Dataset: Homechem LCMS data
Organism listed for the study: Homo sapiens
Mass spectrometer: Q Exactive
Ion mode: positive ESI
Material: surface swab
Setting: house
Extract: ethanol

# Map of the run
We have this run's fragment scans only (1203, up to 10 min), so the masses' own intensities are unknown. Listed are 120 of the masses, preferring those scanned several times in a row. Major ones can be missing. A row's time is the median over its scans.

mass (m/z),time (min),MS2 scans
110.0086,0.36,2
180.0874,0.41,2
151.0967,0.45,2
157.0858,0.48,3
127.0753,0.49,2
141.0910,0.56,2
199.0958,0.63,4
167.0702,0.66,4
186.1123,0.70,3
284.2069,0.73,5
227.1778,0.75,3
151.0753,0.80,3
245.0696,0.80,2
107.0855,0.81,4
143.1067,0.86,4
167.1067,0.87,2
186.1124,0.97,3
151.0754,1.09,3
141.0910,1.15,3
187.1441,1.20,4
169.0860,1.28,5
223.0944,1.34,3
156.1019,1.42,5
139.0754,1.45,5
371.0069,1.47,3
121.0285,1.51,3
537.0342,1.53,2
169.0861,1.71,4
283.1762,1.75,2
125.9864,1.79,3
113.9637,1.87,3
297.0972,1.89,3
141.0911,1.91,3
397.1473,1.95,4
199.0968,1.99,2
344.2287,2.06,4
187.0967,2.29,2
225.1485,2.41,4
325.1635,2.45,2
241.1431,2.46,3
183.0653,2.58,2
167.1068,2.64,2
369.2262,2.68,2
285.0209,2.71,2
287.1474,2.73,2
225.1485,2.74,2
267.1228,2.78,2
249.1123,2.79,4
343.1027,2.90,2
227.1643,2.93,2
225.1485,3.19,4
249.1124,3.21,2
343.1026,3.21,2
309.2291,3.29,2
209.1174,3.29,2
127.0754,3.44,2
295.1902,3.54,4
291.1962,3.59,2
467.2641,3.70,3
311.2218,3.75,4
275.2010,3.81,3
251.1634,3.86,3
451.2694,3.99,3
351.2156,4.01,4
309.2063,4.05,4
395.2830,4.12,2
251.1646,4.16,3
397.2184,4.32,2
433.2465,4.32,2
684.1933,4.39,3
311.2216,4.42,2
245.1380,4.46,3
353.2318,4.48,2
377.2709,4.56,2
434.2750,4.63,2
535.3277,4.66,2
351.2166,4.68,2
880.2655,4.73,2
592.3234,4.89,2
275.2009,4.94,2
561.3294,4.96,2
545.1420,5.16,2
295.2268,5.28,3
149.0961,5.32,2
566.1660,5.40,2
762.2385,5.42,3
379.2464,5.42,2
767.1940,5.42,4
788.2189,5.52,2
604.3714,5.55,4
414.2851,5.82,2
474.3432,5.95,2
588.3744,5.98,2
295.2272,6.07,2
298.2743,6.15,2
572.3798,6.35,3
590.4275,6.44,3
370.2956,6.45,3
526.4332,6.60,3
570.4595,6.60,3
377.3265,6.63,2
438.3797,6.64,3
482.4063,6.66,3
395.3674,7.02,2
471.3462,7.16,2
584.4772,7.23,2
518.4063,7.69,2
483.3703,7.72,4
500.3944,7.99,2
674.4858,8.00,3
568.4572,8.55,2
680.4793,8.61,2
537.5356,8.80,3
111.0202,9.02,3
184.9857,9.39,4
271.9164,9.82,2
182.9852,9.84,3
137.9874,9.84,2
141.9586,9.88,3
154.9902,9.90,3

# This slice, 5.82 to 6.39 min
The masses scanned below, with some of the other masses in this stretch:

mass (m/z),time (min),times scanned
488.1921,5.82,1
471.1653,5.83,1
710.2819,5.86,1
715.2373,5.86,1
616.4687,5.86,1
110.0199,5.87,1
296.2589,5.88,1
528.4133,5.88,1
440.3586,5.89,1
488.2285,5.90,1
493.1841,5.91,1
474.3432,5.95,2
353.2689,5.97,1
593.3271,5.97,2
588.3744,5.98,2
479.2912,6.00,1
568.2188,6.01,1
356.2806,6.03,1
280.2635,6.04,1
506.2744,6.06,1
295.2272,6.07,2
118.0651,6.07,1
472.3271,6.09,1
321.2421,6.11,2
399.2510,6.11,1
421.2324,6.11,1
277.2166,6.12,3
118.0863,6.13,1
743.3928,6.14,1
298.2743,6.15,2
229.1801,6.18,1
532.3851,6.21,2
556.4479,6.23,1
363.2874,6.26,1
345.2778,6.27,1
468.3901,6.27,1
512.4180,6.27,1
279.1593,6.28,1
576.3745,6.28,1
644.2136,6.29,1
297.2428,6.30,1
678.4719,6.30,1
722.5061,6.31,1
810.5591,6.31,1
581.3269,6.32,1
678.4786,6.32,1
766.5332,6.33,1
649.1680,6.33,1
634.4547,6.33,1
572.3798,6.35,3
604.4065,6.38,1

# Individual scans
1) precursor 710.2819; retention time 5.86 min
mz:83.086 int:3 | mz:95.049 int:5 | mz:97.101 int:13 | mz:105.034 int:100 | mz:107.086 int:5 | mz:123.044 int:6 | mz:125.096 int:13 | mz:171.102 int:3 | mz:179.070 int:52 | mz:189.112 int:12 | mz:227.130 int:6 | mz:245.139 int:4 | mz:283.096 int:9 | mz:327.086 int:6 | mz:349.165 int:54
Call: Candidate ion formulas, none certain: C37H44NO13+ 0.44. Low-mass fragments fit 125.096 C8H13O+, 123.044 C7H7O2+, 97.101 C7H13+, 95.049 C6H7O+.

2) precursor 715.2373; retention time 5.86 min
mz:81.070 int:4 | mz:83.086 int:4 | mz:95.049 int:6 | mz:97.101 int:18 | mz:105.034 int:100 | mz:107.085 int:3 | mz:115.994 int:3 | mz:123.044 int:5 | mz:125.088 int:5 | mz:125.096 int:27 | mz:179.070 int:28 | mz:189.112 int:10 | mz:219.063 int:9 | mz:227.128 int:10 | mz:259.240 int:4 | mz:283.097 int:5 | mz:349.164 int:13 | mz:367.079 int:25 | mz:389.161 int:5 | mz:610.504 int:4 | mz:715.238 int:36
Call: Candidate ion formulas, none certain: C37H40NaO13+ 0.24. Low-mass fragments fit 125.096 C8H13O+, 97.101 C7H13+, 95.049 C6H7O+.

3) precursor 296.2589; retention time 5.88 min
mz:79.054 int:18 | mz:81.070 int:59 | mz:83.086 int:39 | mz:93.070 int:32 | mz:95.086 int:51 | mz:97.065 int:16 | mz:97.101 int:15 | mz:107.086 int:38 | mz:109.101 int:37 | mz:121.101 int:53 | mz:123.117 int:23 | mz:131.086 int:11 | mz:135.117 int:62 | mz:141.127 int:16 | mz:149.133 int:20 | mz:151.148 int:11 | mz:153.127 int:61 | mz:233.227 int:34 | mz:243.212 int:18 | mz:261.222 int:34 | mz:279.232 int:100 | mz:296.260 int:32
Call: Composition C18H34NO2+; not identified further. (p = 1.00).
Fragment ions:
- 296.260: precursor
- 279.232: C18H31O2+ loss of NH3
- 261.222: C18H29O+ loss of H2O + NH3
- 233.227: C17H29+ loss of CH5NO2
- 153.127: C10H17O+
- 151.148: C11H19+
- 149.133: C11H17+
- 141.127: C9H17O+
- 135.117: C10H15+
- 131.086: C10H11+
- 123.117: C9H15+
- 121.101: C9H13+
- 109.101: C8H13+
- 107.086: C8H11+
- 97.101: C7H13+
- 97.065: C6H9O+
- 95.086: C7H11+
- 93.070: C7H9+
- 83.086: C6H11+
- 81.070: C6H9+
- 79.054: C6H7+

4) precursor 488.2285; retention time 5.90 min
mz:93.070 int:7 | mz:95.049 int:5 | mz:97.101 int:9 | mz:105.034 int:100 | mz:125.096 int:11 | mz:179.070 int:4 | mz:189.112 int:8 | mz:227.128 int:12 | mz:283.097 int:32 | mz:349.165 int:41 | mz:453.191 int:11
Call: Ion formula probably C26H34NO8+. (p = 0.80).
Fragment ions:
- 453.191: C26H29O7+ loss of H2O + NH3
- 349.165: C19H25O6+
- 283.097: C17H15O4+
- 227.128: C12H19O4+
- 189.112: C9H17O4+
- 179.070: C10H11O3+
- 125.096: C8H13O+
- 105.034: C7H5O+
- 97.101: C7H13+
- 95.049: C6H7O+
- 93.070: C7H9+
Chance of each structure for C26H30O8 [M+NH4]+:
- CC1(C)OCC(C2OC(C)(C)OC2C(COC(=O)c2ccccc2)OC(=O)c2ccccc2)O1 (0.05)
- CC1(C)OC(COC(=O)c2ccccc2)C2OC(C)(C)OC(COC(=O)c3ccccc3)C2O1 (0.04)
- CC1(C)OCC(C(OC(=O)c2ccccc2)C2OC(C)(C)OC2COC(=O)c2ccccc2)O1 (0.04)
- other (0.87)

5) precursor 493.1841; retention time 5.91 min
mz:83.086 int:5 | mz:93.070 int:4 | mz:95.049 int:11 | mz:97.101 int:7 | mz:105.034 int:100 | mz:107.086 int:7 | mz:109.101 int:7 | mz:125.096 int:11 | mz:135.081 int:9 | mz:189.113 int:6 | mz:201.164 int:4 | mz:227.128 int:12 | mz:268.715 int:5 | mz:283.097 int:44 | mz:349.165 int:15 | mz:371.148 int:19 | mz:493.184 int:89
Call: Ion formula probably C26H30NaO8+. (p = 0.79).
Fragment ions:
- 493.184: precursor
- 349.165: C19H25O6+
- 283.097: C17H15O4+
- 227.128: C12H19O4+
- 201.164: C15H21+
- 189.113: C9H17O4+
- 135.081: C9H11O+
- 125.096: C8H13O+
- 109.101: C8H13+
- 107.086: C8H11+
- 105.034: C7H5O+
- 97.101: C7H13+
- 95.049: C6H7O+
- 83.086: C6H11+
Chance of each structure for C26H30O8 [M+Na]+:
- Astellolide A, CC(=O)OCC1(C)CCCC2(COC(C)=O)C3=C(CC(OC(=O)c4ccccc4)C12)C(=O)OC3 (0.13)
- other (0.87)

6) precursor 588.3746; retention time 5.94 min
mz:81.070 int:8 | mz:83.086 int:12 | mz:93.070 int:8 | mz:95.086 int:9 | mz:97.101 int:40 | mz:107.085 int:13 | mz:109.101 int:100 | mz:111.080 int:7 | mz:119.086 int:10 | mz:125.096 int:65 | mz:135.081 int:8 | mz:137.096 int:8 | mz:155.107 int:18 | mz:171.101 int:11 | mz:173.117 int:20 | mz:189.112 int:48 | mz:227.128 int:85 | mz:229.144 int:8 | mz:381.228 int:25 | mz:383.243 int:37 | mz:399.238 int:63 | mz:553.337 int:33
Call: Ion formula probably C30H54NO10+.
Fragment ions:
- 553.337: C30H49O9+ loss of H2O + NH3
- 399.238: C21H35O7+
- 383.243: C21H35O6+
- 381.228: C21H33O6+
- 229.144: C12H21O4+
- 227.128: C12H19O4+
- 189.112: C9H17O4+
- 173.117: C9H17O3+
- 171.101: C9H15O3+
- 155.107: C9H15O2+
- 137.096: C9H13O+
- 135.081: C9H11O+
- 125.096: C8H13O+
- 119.086: C9H11+
- 111.080: C7H11O+
- 109.101: C8H13+
- 107.085: C8H11+
- 97.101: C7H13+
- 95.086: C7H11+
- 93.070: C7H9+
- 83.086: C6H11+
- 81.070: C6H9+

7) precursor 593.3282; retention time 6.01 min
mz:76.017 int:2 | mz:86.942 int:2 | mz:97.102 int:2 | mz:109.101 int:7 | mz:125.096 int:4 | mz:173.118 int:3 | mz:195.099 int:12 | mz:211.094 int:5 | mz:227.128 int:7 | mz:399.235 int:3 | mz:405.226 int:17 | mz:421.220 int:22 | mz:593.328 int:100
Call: Ion formula probably C30H50NaO10+.
Fragment ions:
- 593.328: precursor
- 421.220: C21H34NaO7+
- 399.235: C19H36NaO7+
- 227.128: C12H19O4+
- 211.094: C9H16NaO4+
- 195.099: C9H16NaO3+
- 173.118: C9H17O3+
- 125.096: C8H13O+
- 109.101: C8H13+
- 97.102: C7H13+

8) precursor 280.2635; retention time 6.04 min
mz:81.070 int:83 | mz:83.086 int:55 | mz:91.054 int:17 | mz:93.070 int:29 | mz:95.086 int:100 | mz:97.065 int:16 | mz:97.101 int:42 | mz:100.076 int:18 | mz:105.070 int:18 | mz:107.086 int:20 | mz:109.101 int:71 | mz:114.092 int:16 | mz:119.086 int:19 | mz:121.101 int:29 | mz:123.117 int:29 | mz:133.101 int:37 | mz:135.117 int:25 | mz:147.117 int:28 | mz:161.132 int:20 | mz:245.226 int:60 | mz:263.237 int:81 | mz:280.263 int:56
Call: Composition C18H34NO+; not identified further. (p = 0.99). Class: Fatty Acyls.
Fragment ions:
- 280.263: precursor
- 263.237: C18H31O+ loss of NH3
- 245.226: C18H29+ loss of H2O + NH3
- 147.117: C11H15+
- 135.117: C10H15+
- 133.101: C10H13+
- 123.117: C9H15+
- 121.101: C9H13+
- 119.086: C9H11+
- 114.092: C6H12NO+
- 109.101: C8H13+
- 107.086: C8H11+
- 105.070: C8H9+
- 100.076: C5H10NO+
- 97.101: C7H13+
- 97.065: C6H9O+
- 95.086: C7H11+
- 93.070: C7H9+
- 91.054: C7H7+
- 83.086: C6H11+
- 81.070: C6H9+

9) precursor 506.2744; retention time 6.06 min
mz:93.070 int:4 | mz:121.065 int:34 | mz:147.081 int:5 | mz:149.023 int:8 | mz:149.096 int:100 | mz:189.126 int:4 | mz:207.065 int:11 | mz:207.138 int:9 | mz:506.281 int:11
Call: Candidate ion formulas, none certain: C27H40NO8+ 0.52. Assuming C27H40NO8+: assigned ions: 207.138 C13H19O2+, 207.065 C11H11O4+, 149.096 C10H13O+, 149.023 C8H5O3+, 147.081 C10H11O+, 121.065 C8H9O+.

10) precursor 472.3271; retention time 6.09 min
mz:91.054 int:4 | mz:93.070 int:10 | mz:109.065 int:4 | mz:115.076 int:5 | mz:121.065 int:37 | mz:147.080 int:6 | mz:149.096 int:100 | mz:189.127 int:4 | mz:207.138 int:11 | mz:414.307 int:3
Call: Ion formula probably C25H46NO7+. The call may need more than this one scan. (p = 0.53).
Fragment ions:
- 207.138: C13H19O2+
- 149.096: C10H13O+
- 147.080: C10H11O+
- 121.065: C8H9O+
- 115.076: C6H11O2+
- 93.070: C7H9+

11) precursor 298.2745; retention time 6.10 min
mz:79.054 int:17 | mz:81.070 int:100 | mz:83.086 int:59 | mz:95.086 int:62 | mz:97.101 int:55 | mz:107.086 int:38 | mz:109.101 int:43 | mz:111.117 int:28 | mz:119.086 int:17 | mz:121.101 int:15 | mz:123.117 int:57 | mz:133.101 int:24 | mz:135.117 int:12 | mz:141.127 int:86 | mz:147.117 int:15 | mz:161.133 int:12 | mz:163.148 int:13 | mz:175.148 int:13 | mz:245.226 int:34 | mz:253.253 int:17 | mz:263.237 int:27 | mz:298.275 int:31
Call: Composition C18H36NO2+; not identified further. (p = 1.00). Class: Fatty Acyls.
Fragment ions:
- 298.275: precursor
- 263.237: C18H31O+ loss of H2O + NH3
- 253.253: C17H33O+ loss of CH3NO
- 245.226: C18H29+ loss of 2 H2O + NH3
- 163.148: C12H19+
- 161.133: C12H17+
- 147.117: C11H15+
- 141.127: C9H17O+
- 135.117: C10H15+
- 133.101: C10H13+
- 123.117: C9H15+
- 121.101: C9H13+
- 119.086: C9H11+
- 111.117: C8H15+
- 109.101: C8H13+
- 107.086: C8H11+
- 97.101: C7H13+
- 95.086: C7H11+
- 83.086: C6H11+
- 81.070: C6H9+
- 79.054: C6H7+

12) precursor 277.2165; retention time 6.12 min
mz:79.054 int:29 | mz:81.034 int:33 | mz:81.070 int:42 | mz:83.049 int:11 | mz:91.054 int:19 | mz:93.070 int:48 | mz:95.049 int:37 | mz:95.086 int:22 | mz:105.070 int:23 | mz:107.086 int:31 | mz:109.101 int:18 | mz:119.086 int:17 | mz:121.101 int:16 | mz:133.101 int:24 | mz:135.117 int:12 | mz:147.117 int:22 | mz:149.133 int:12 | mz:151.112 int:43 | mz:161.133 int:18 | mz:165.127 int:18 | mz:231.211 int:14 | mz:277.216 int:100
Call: Composition C18H29O2+; not identified further. (p = 1.00).
Fragment ions:
- 277.216: precursor
- 231.211: C17H27+ loss of CH2O2
- 165.127: C11H17O+
- 161.133: C12H17+
- 151.112: C10H15O+
- 149.133: C11H17+
- 147.117: C11H15+
- 135.117: C10H15+
- 133.101: C10H13+
- 121.101: C9H13+
- 119.086: C9H11+
- 109.101: C8H13+
- 107.086: C8H11+
- 105.070: C8H9+
- 95.086: C7H11+
- 95.049: C6H7O+
- 93.070: C7H9+
- 91.054: C7H7+
- 83.049: C5H7O+
- 81.070: C6H9+
- 81.034: C5H5O+
- 79.054: C6H7+

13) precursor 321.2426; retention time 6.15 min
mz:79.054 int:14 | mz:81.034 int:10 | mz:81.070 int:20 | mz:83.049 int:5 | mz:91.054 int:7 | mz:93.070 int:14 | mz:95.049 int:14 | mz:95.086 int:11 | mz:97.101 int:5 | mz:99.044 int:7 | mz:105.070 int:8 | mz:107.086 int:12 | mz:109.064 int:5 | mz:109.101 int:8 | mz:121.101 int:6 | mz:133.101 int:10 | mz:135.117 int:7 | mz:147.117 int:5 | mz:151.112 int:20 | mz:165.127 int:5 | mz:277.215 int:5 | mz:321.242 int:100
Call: Composition C20H33O3+; not identified further. (p = 1.00).
Fragment ions:
- 321.242: precursor
- 277.215: C18H29O2+ loss of C2H4O
- 165.127: C11H17O+
- 151.112: C10H15O+
- 147.117: C11H15+
- 135.117: C10H15+
- 133.101: C10H13+
- 121.101: C9H13+
- 109.101: C8H13+
- 109.064: C7H9O+
- 107.086: C8H11+
- 105.070: C8H9+
- 99.044: C5H7O2+
- 97.101: C7H13+
- 95.086: C7H11+
- 95.049: C6H7O+
- 93.070: C7H9+
- 91.054: C7H7+
- 83.049: C5H7O+
- 81.070: C6H9+
- 81.034: C5H5O+
- 79.054: C6H7+

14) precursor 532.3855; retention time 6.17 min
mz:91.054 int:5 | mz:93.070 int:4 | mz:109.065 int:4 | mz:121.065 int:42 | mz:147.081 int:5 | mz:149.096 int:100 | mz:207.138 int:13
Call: Tentatively CC(C)(C)CC(C)(C)c1ccc(OCCOCCOCCOCCOCCOCCOCCO)cc1 (C28H50O8, [M+NH4]+). This scan alone may not settle the call. (p = 0.57).
Fragment ions:
- 207.138: C13H19O2+
- 149.096: C10H13O+
- 147.081: C10H11O+
- 121.065: C8H9O+
- 109.065: C7H9O+
- 93.070: C7H9+
- 91.054: C7H7+
Chance of each structure for C28H50O8 [M+NH4]+:
- CC(C)(C)CC(C)(C)c1ccc(OCCOCCOCCOCCOCCOCCOCCO)cc1 (0.57)
- other (0.43)

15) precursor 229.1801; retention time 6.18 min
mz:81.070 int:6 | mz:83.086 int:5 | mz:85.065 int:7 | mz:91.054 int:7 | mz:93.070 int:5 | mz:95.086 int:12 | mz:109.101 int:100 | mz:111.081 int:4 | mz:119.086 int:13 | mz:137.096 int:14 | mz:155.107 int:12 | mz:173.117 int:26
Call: Composition C13H25O3+; not identified further. (p = 1.00). Class: Fatty Acyls.
Fragment ions:
- 173.117: C9H17O3+ loss of C4H8
- 155.107: C9H15O2+ loss of C4H10O
- 119.086: C9H11+
- 109.101: C8H13+
- 95.086: C7H11+
- 93.070: C7H9+
- 91.054: C7H7+
- 85.065: C5H9O+
- 83.086: C6H11+
- 81.070: C6H9+

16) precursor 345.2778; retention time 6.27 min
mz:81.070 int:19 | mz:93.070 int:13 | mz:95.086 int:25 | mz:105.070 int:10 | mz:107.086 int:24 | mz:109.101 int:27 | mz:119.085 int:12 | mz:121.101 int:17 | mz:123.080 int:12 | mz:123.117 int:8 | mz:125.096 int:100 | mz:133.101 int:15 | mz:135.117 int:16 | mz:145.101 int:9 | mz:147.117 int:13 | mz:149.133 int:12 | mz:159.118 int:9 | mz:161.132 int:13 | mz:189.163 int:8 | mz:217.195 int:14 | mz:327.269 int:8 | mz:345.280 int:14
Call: Composition C23H37O2+; not identified further. (p = 0.99).
Fragment ions:
- 345.280: precursor
- 327.269: C23H35O+ loss of H2O
- 217.195: C16H25+
- 189.163: C14H21+
- 161.132: C12H17+
- 159.118: C12H15+
- 149.133: C11H17+
- 147.117: C11H15+
- 145.101: C11H13+
- 135.117: C10H15+
- 133.101: C10H13+
- 125.096: C8H13O+
- 123.117: C9H15+
- 123.080: C8H11O+
- 121.101: C9H13+
- 119.085: C9H11+
- 109.101: C8H13+
- 107.086: C8H11+
- 105.070: C8H9+
- 95.086: C7H11+
- 93.070: C7H9+
- 81.070: C6H9+
Chance of each structure for C23H36O2 [M+H]+:
- 2,6,10,14-tetramethyl-18-oxononadeca-2,6,10,14-tetraenal, CC(=O)CCC=C(C)CCC=C(C)CCC=C(C)CCC=C(C)C=O (0.13)
- other (0.87)

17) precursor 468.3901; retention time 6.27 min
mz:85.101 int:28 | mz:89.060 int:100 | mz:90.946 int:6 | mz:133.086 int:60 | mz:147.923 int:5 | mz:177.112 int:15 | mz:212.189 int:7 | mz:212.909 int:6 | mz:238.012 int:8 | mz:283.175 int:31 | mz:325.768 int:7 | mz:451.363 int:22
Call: Likely formula C24H50O7 ([M+NH4]+, ion C24H54NO7+). (p = 0.82). Class: Organooxygen compounds.
Fragment ions:
- 451.363: C24H51O7+ loss of NH3
- 283.175: C12H27O7+
- 85.101: C6H13+
Chance of each structure for C24H50O7 [M+NH4]+:
- Hexaethylene glycol monododecyl ether, CCCCCCCCCCCCOCCOCCOCCOCCOCCOCCO (0.38)
- CCCCCCCCCCC(C)OCCOCCOCCOCCOCCOCCO (in silico) (0.05)
- other (0.57)

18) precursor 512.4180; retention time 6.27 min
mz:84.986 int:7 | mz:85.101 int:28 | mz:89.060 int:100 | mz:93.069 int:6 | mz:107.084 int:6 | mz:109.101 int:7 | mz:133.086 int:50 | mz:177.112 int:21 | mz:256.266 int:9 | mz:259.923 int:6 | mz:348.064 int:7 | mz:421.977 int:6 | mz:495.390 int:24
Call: Tentatively Dodecylheptaglycol, CCCCCCCCCCCCOCCOCCOCCOCCOCCOCCOCCO or a related isomer (C26H54O8, [M+NH4]+). (p = 0.67). Class: Organooxygen compounds.
Fragment ions:
- 495.390: C26H55O8+ loss of NH3
- 177.112: C8H17O4+
- 133.086: C6H13O3+
- 109.101: C8H13+
- 93.069: C7H9+
- 89.060: C4H9O2+
- 85.101: C6H13+

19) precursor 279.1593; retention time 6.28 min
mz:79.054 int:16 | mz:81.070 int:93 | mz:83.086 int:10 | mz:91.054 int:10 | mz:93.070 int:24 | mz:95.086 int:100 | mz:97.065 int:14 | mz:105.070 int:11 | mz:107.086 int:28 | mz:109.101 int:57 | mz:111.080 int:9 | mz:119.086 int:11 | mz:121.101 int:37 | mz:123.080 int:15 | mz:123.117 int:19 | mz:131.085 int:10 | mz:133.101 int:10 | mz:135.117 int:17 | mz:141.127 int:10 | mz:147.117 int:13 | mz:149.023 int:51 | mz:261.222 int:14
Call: Likely formula C16H22O4 ([M+H]+, ion C16H23O4+). (p = 0.96).
Fragment ions:
- 149.023: C8H5O3+
- 147.117: C11H15+
- 141.127: C9H17O+
- 135.117: C10H15+
- 133.101: C10H13+
- 131.085: C10H11+
- 123.117: C9H15+
- 123.080: C8H11O+
- 121.101: C9H13+
- 119.086: C9H11+
- 111.080: C7H11O+
- 109.101: C8H13+
- 107.086: C8H11+
- 105.070: C8H9+
- 97.065: C6H9O+
- 95.086: C7H11+
- 93.070: C7H9+
- 91.054: C7H7+
- 83.086: C6H11+
- 81.070: C6H9+
- 79.054: C6H7+

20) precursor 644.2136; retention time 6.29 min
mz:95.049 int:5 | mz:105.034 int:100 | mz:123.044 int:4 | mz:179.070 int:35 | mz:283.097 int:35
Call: Candidate ion formulas, none certain: C35H34NO11+ 0.58. Assuming C35H34NO11+: assigned product ions: 283.097 C17H15O4+, 179.070 C10H11O3+, 123.044 C7H7O2+, 105.034 C7H5O+, 95.049 C6H7O+.

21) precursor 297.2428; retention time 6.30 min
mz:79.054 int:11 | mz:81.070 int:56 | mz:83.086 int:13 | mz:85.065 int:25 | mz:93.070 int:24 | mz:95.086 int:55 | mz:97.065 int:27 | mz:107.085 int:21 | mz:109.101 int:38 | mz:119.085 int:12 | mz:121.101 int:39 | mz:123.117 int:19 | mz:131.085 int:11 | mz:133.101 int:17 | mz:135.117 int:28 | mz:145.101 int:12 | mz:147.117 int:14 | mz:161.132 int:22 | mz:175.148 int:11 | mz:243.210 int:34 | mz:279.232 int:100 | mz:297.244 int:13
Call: Composition C18H33O3+; not identified further. (p = 1.00).
Fragment ions:
- 297.244: precursor
- 279.232: C18H31O2+ loss of H2O
- 243.210: C18H27+ loss of 3 H2O
- 161.132: C12H17+
- 147.117: C11H15+
- 145.101: C11H13+
- 135.117: C10H15+
- 133.101: C10H13+
- 131.085: C10H11+
- 123.117: C9H15+
- 121.101: C9H13+
- 119.085: C9H11+
- 109.101: C8H13+
- 107.085: C8H11+
- 97.065: C6H9O+
- 95.086: C7H11+
- 93.070: C7H9+
- 85.065: C5H9O+
- 83.086: C6H11+
- 81.070: C6H9+
- 79.054: C6H7+

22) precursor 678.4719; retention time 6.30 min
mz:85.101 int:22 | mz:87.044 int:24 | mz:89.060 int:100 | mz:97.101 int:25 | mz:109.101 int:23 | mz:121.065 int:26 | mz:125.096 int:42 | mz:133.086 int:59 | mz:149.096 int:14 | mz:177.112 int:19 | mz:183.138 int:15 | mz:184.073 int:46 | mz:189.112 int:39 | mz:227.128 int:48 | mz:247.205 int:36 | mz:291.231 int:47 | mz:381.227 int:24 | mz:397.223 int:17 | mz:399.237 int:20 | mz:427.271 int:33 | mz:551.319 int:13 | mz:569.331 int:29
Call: Tentatively the lipid PC 27:1;O (C35H68NO9P, [M+H]+). The call may need more than this one scan. (p = 0.51).
Fragment ions:
- 291.231: C19H31O2+
- 247.205: C17H27O+
- 227.128: C12H19O4+
- 189.112: C9H17O4+
- 184.073: C5H15NO4P+
- 183.138: C11H19O2+
- 149.096: C10H13O+
- 125.096: C8H13O+
- 121.065: C8H9O+
- 109.101: C8H13+
- 97.101: C7H13+
- 87.044: C4H7O2+
- 85.101: C6H13+

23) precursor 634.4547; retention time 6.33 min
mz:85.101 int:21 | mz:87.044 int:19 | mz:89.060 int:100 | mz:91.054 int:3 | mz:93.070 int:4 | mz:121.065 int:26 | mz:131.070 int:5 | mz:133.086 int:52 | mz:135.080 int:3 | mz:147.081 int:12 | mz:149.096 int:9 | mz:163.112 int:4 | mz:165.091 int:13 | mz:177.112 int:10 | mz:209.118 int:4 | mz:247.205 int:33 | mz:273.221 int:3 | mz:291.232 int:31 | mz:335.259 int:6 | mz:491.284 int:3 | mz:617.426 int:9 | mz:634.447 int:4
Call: Putatively Nonoxynol-9 (C33H60O10, [M+NH4]+): CCCCCCCCCc1ccc(OCCOCCOCCOCCOCCOCCOCCOCCOCCO)cc1. Belongs to Phenol ethers.
Fragment ions:
- 634.447: precursor
- 617.426: C33H61O10+ loss of NH3
- 491.284: C24H43O10+
- 335.259: C21H35O3+
- 291.232: C19H31O2+
- 273.221: C19H29O+
- 247.205: C17H27O+
- 209.118: C12H17O3+
- 177.112: C8H17O4+
- 165.091: C10H13O2+
- 163.112: C11H15O+
- 149.096: C10H13O+
- 147.081: C10H11O+
- 135.080: C9H11O+
- 133.086: C6H13O3+
- 131.070: C6H11O3+
- 121.065: C8H9O+
- 93.070: C7H9+
- 91.054: C7H7+ benzyl/tropylium
- 89.060: C4H9O2+
- 87.044: C4H7O2+
- 85.101: C6H13+

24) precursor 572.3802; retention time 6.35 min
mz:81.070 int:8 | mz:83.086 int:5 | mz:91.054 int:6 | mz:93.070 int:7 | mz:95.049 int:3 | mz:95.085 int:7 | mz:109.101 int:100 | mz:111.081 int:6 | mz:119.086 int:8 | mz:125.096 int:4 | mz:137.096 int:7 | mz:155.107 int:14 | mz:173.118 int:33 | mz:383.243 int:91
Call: Ion formula probably C30H54NO9+.
Fragment ions:
- 383.243: C21H35O6+
- 173.118: C9H17O3+
- 155.107: C9H15O2+
- 137.096: C9H13O+
- 125.096: C8H13O+
- 119.086: C9H11+
- 111.081: C7H11O+
- 109.101: C8H13+
- 95.085: C7H11+
- 93.070: C7H9+
- 91.054: C7H7+
- 83.086: C6H11+
- 81.070: C6H9+

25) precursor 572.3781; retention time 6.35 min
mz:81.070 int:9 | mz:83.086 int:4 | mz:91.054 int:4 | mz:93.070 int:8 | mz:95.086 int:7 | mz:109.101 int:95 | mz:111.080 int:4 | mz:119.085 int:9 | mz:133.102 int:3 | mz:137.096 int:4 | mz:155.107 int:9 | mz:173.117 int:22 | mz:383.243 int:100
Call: Ion formula probably C30H54NO9+.
Fragment ions:
- 383.243: C21H35O6+
- 173.117: C9H17O3+
- 155.107: C9H15O2+
- 119.085: C9H11+
- 111.080: C7H11O+
- 109.101: C8H13+
- 95.086: C7H11+
- 93.070: C7H9+
- 91.054: C7H7+
- 83.086: C6H11+
- 81.070: C6H9+

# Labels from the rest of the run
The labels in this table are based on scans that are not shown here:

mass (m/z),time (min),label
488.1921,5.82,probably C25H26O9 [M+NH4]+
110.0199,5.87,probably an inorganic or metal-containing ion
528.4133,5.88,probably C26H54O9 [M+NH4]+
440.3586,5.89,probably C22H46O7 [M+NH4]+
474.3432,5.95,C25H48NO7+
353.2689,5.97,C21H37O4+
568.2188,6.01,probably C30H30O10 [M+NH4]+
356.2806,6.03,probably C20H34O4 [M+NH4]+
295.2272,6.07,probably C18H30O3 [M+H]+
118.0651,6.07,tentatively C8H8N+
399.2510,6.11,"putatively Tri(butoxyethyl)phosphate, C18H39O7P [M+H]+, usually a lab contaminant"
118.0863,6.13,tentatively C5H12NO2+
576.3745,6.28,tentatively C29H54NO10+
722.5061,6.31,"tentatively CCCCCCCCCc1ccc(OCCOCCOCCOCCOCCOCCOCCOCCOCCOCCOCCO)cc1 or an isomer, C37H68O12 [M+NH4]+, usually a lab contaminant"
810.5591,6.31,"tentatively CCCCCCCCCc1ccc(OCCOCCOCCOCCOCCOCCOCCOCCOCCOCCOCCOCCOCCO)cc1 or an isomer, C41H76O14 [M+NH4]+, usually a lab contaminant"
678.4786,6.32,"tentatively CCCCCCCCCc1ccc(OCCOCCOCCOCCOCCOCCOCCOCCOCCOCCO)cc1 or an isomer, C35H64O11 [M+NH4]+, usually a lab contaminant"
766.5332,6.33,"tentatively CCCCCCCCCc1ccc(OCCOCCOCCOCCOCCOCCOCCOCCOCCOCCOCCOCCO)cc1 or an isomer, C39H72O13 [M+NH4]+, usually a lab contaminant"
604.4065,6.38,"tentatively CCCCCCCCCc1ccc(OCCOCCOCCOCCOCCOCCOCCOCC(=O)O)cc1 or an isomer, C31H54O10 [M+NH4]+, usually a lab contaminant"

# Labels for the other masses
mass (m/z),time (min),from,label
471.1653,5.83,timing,probably [M+H]+ of the molecule that gives 488.1921 (C25H26O9)
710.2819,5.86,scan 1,unlabelled
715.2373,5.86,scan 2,unlabelled
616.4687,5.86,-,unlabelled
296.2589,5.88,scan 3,C18H34NO2+
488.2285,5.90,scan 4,tentatively C26H34NO8+
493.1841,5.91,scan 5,tentatively C26H30NaO8+
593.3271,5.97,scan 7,tentatively C30H50NaO10+
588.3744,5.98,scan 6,tentatively C30H54NO10+
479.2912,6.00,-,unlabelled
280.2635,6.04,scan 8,C18H34NO+
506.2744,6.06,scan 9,unlabelled
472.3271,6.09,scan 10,tentatively C25H46NO7+
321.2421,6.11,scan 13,C20H33O3+
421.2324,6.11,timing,"probably [M+Na]+ of the molecule that gives 399.2510 (putatively Tri(butoxyethyl)phosphate), usually a lab contaminant"
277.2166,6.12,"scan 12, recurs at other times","C18H29O2+ (perhaps background, or a peak's tail)"
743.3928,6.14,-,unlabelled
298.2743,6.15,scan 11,C18H36NO2+
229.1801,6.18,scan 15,C13H25O3+
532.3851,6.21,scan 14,"tentatively CC(C)(C)CC(C)(C)c1ccc(OCCOCCOCCOCCOCCOCCOCCO)cc1, C28H50O8 [M+NH4]+, usually a lab contaminant"
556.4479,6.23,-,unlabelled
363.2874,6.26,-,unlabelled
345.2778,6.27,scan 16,C23H37O2+
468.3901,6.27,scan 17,"probably C24H50O7 [M+NH4]+, in a PEG-type series, so probably a contaminant"
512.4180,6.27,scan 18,"tentatively Dodecylheptaglycol or an isomer, C26H54O8 [M+NH4]+, usually a lab contaminant"
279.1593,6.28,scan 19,probably C16H22O4 [M+H]+
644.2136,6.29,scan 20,unlabelled
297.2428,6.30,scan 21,C18H33O3+
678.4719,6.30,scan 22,"tentatively PC 27:1;O, C35H68NO9P [M+H]+"
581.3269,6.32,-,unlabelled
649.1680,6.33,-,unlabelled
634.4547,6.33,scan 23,"putatively Nonoxynol-9, C33H60O10 [M+NH4]+, usually a lab contaminant"
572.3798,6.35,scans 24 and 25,tentatively C30H54NO9+

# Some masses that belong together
- At 5.82 min, 2 masses probably come from one molecule, C25H26O9: 488.1921 [M+NH4]+ and 471.1653 [M+H]+.
- At 6.11 min, 2 masses probably come from one molecule, putatively Tri(butoxyethyl)phosphate (C18H39O7P), usually a lab contaminant: 399.2510 [M+H]+ and 421.2324 [M+Na]+.